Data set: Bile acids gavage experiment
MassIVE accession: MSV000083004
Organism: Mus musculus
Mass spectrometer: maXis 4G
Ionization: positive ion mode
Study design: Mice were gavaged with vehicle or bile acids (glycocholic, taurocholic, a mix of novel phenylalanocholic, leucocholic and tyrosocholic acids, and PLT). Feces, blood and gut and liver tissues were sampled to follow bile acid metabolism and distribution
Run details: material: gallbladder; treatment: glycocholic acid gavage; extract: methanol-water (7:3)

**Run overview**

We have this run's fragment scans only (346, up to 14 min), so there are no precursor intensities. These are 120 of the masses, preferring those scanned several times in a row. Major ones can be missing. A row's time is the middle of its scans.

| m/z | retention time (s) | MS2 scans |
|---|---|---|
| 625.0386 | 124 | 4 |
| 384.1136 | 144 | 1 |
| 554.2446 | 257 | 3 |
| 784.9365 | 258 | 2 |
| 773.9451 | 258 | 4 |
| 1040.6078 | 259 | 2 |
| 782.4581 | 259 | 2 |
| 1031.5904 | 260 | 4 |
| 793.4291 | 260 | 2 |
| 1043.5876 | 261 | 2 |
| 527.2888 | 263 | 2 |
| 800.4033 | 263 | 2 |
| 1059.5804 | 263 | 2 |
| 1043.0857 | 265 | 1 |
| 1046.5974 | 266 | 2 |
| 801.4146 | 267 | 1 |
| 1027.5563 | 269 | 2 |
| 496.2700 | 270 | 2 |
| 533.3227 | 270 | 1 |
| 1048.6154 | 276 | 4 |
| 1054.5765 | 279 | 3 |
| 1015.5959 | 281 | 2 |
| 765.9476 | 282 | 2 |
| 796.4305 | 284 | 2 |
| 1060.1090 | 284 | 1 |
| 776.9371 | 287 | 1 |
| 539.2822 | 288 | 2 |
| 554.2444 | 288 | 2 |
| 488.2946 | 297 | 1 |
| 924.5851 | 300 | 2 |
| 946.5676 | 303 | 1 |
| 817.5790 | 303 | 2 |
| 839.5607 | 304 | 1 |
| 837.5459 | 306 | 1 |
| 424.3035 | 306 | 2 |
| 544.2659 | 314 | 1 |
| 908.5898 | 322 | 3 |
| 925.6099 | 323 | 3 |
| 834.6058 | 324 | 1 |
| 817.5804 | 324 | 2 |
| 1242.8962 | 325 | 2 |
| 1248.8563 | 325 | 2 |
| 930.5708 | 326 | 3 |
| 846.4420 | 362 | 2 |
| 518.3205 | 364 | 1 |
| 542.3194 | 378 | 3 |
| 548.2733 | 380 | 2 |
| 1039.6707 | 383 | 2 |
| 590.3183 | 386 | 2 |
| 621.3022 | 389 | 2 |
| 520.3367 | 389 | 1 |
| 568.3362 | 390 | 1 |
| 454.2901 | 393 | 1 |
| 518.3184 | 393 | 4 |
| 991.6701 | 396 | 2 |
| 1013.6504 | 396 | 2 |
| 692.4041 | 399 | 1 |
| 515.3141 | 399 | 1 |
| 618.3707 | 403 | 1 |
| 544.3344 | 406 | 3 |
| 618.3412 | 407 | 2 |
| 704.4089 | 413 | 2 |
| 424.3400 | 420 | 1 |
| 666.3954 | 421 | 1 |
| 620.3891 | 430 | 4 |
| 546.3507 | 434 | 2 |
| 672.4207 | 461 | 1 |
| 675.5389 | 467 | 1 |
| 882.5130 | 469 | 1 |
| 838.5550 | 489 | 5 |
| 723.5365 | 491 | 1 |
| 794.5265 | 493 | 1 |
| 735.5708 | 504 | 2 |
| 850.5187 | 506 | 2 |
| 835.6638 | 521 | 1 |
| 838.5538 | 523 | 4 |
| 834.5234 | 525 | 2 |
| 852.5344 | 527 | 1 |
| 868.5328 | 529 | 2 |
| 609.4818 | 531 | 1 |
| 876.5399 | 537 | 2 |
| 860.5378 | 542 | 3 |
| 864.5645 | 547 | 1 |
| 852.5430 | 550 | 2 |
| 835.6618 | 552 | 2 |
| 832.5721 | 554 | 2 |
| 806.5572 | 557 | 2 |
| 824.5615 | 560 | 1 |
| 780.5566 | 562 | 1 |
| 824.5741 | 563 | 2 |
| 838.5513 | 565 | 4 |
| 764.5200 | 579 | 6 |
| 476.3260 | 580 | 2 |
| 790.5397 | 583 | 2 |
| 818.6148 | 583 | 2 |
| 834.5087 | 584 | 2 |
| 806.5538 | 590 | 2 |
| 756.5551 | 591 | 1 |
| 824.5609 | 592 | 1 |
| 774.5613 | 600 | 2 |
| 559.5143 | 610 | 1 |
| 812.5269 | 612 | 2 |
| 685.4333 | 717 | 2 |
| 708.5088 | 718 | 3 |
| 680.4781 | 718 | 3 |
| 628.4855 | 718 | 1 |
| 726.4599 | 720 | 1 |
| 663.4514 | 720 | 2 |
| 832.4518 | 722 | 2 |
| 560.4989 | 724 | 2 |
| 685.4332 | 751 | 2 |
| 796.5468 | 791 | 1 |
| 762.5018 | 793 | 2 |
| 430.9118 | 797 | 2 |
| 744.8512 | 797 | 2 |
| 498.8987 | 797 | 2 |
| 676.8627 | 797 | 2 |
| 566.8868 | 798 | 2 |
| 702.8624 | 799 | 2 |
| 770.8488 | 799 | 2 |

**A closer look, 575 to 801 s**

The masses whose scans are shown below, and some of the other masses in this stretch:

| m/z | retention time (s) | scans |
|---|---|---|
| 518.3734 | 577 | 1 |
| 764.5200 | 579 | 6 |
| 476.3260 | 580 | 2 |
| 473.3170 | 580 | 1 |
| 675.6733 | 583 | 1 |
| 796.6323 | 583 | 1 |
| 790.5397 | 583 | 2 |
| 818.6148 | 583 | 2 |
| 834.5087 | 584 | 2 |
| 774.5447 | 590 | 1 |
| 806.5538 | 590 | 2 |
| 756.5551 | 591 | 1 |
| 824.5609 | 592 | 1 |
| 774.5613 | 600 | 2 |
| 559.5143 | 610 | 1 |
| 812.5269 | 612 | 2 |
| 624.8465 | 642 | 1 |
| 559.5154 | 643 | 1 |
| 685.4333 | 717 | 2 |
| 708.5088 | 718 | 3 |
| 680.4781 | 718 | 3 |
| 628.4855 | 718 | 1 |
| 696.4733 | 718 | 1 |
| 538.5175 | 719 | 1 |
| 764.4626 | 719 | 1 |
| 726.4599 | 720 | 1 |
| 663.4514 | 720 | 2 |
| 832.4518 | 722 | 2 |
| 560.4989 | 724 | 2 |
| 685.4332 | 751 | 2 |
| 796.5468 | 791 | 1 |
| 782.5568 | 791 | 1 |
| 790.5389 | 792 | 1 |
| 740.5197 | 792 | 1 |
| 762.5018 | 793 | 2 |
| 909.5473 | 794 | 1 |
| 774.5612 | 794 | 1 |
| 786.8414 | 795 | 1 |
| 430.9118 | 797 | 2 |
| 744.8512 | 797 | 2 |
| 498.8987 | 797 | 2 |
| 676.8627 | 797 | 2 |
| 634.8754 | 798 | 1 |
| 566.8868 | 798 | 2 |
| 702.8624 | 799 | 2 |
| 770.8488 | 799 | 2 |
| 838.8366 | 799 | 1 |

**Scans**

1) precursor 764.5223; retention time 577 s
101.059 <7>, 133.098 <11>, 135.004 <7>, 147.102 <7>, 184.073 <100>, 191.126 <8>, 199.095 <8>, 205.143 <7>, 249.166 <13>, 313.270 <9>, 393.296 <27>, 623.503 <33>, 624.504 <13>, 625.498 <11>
Ion formula C43H75NO8P+; adduct and structure open. This scan alone may not settle the call.
Fragment ions: 625.498 C37H70O5P+ | 205.143 C10H21O4+ | 147.102 C7H15O3+

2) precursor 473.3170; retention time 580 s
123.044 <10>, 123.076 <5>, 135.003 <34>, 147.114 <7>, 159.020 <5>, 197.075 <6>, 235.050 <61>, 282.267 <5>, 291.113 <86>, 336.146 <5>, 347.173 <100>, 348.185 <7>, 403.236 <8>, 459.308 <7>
Best ion formula, uncertain: C29H46O3P+. This scan alone may not settle the call.

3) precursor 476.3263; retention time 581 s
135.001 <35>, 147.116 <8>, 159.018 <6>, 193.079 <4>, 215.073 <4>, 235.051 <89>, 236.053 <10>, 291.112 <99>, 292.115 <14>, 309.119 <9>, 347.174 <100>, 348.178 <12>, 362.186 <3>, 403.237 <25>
Ion formula C28H47NO3P+; adduct and structure open. This scan alone may not settle the call.

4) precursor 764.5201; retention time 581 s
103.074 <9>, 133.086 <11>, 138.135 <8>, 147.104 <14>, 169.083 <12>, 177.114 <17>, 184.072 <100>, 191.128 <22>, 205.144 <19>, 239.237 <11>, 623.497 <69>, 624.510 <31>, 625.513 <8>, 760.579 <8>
Ion formula C43H75NO8P+; adduct and structure open.

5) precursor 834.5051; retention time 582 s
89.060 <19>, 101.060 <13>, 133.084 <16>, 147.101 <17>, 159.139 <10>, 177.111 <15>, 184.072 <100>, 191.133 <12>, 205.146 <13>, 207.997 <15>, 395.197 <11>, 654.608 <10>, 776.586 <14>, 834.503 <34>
Small ions: 159.139 C9H19O2+, 89.060 C4H9O2+. Possible markers: 89.060 (polyethylene glycol unit).

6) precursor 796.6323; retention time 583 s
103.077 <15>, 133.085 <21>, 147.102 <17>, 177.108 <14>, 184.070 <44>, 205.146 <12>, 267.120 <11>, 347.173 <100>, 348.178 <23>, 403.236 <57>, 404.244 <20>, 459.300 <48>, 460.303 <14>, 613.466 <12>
Small ions: 147.102 C7H15O3+.

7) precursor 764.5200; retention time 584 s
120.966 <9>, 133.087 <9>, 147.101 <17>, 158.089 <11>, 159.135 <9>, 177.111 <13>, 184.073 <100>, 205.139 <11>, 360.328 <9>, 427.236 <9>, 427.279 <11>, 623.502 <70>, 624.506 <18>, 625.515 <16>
Ion formula C43H75NO8P+; adduct and structure open.

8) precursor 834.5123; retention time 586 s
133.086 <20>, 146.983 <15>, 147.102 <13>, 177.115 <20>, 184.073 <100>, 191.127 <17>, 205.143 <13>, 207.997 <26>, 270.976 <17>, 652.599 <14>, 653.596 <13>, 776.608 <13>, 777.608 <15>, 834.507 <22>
Small ions: 147.102 C7H15O3+.

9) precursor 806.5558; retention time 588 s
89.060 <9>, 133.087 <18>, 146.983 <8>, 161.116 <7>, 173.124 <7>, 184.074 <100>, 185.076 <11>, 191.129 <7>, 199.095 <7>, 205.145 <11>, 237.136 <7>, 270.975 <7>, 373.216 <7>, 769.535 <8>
Tentatively the lipid PC 38:7 (C46H78NO8P, [M+H]+). The selected precursor is its M+2 isotope peak.

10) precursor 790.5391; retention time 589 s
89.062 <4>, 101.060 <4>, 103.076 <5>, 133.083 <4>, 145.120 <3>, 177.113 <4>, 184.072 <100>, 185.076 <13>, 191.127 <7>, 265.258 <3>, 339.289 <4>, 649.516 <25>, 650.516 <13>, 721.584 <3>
Ion formula C45H77NO8P+; adduct and structure open. Class: Glycerophospholipids.
Fragment ions: 339.289 C21H39O3+ | 191.127 C9H19O4+ | 103.076 C5H11O2+

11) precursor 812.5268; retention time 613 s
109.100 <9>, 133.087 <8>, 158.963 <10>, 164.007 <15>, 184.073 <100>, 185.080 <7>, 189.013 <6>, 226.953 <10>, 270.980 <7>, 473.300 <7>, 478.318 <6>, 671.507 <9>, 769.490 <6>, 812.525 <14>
Small ions: 133.087 C6H13O3+.

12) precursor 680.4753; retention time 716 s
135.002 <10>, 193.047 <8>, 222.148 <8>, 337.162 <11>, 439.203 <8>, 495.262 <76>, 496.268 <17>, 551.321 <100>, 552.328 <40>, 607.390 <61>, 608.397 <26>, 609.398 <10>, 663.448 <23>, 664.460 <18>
Best ion formula, uncertain: C42H67NO4P+.

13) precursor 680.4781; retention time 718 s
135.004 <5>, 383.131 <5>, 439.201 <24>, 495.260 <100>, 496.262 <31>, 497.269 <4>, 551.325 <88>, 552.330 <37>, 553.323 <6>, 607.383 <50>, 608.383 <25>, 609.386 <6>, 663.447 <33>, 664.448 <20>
Best ion formula, uncertain: C42H67NO4P+. This scan alone may not settle the call.

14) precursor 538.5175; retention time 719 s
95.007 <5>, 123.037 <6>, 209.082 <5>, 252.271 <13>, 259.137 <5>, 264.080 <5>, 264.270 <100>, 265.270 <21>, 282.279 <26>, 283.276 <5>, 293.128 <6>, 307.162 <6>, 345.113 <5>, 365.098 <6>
Fragments are those of a ceramide. Mass fits Cer 18:1;O2/16:0, C34H67NO3, as [M+H]+. Double-bond positions are not determined.
Fragment ions: 282.279 C18H36NO+ | 264.270 C18H34N+

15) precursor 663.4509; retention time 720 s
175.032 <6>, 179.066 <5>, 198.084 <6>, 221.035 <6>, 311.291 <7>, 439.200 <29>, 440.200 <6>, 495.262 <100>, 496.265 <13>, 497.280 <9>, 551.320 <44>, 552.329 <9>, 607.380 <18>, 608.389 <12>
Ion formula C42H64O4P+; adduct and structure open. This scan alone may not settle the call.

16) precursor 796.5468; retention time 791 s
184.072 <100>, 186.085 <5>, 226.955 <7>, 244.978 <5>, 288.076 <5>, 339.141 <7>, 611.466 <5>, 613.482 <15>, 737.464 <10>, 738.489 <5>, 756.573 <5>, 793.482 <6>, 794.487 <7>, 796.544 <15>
Best ion formula, uncertain: C44H79NO9P+.

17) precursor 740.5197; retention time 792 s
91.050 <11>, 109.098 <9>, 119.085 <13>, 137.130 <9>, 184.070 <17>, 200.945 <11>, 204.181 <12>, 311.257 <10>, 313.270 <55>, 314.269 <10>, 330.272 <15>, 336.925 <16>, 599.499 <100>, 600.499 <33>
Ion formula C41H75NO8P+; adduct and structure open.

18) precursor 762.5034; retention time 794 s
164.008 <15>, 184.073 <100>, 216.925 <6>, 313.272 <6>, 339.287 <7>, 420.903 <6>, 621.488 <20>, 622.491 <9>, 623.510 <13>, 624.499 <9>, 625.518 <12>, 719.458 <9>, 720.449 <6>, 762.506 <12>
Ion formula C41H74NNaO8P+; adduct and structure open. This ion alone may not settle the call.
Fragment ions: 762.506 precursor | 625.518 C39H70NaO4+ | 339.287 C19H40NaO3+ | 313.272 C19H37O3+ | 164.008 C2H8NNaO4P+

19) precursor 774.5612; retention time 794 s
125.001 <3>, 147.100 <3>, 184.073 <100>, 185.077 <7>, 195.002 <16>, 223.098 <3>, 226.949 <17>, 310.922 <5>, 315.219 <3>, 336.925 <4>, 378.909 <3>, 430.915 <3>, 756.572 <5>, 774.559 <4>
Likely formula C42H80NO9P ([M+H]+, ion C42H81NO9P+). Class: Glycerophospholipids.

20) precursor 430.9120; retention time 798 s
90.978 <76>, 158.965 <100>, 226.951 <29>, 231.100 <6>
Reads as salt cluster ion.

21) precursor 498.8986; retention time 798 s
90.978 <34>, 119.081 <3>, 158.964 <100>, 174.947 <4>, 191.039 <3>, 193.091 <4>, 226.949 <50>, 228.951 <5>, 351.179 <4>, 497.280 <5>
Reads as salt cluster ion.

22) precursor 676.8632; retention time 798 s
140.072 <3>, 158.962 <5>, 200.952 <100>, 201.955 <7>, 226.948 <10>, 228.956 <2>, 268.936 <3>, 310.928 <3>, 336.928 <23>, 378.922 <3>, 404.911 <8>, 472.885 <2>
Reads as inorganic or metal-containing ion.

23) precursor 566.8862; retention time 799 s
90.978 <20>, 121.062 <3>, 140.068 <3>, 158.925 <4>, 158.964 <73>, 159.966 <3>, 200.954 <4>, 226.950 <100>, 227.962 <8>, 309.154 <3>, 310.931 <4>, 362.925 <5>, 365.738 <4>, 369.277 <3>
Reads as salt cluster ion.

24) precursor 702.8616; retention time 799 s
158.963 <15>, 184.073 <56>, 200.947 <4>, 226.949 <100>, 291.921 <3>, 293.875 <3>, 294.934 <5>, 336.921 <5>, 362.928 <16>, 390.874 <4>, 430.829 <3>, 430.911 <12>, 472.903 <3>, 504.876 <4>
Reads as salt cluster ion. This scan alone may not settle the call.

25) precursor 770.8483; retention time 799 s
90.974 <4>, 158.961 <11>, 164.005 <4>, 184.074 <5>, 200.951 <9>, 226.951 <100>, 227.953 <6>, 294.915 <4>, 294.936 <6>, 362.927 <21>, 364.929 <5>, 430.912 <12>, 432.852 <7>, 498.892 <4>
Reads as salt cluster ion. This scan alone may not settle the call.

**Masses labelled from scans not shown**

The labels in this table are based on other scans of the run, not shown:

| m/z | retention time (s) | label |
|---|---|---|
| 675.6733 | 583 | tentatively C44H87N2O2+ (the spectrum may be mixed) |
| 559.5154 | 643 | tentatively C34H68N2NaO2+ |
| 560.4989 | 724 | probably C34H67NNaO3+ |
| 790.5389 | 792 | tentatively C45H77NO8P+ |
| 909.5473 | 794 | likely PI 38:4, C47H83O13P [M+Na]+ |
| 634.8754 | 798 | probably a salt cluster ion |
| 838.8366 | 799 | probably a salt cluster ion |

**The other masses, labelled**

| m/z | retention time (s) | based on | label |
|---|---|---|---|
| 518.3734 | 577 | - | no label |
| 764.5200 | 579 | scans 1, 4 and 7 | probably C43H75NO8P+ |
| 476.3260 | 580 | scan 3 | probably C28H47NO3P+ |
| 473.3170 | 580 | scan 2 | tentatively C29H46O3P+ |
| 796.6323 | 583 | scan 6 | no label |
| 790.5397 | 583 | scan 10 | C45H77NO8P+ |
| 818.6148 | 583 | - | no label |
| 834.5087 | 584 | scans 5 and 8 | no label |
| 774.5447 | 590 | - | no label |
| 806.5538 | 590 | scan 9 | perhaps an isotope peak of C46H79NO8P+ |
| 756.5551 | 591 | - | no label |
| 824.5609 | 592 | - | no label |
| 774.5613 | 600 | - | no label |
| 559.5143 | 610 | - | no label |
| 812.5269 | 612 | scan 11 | no label |
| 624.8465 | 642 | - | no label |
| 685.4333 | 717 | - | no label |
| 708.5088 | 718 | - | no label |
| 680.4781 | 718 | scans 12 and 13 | tentatively C42H67NO4P+ |
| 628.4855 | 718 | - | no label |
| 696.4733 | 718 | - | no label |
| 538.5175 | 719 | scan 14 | Cer 18:1;O2/16:0, C34H67NO3 [M+H]+ |
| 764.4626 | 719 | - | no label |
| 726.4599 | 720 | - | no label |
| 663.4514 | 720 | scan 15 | probably C42H64O4P+ |
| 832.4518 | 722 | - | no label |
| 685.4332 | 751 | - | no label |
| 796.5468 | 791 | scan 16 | tentatively C44H79NO9P+ |
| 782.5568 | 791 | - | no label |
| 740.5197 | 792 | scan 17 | probably C41H75NO8P+ |
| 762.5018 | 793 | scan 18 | probably C41H74NNaO8P+ |
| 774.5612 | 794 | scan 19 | probably C42H80NO9P [M+H]+ |
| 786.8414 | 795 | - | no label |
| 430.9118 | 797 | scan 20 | probably a salt cluster ion |
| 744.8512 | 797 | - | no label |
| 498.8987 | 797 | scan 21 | probably a salt cluster ion |
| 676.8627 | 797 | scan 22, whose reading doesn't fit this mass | no label |
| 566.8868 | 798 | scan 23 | probably a salt cluster ion |
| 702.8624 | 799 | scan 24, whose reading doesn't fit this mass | no label |
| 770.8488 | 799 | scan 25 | probably a salt cluster ion |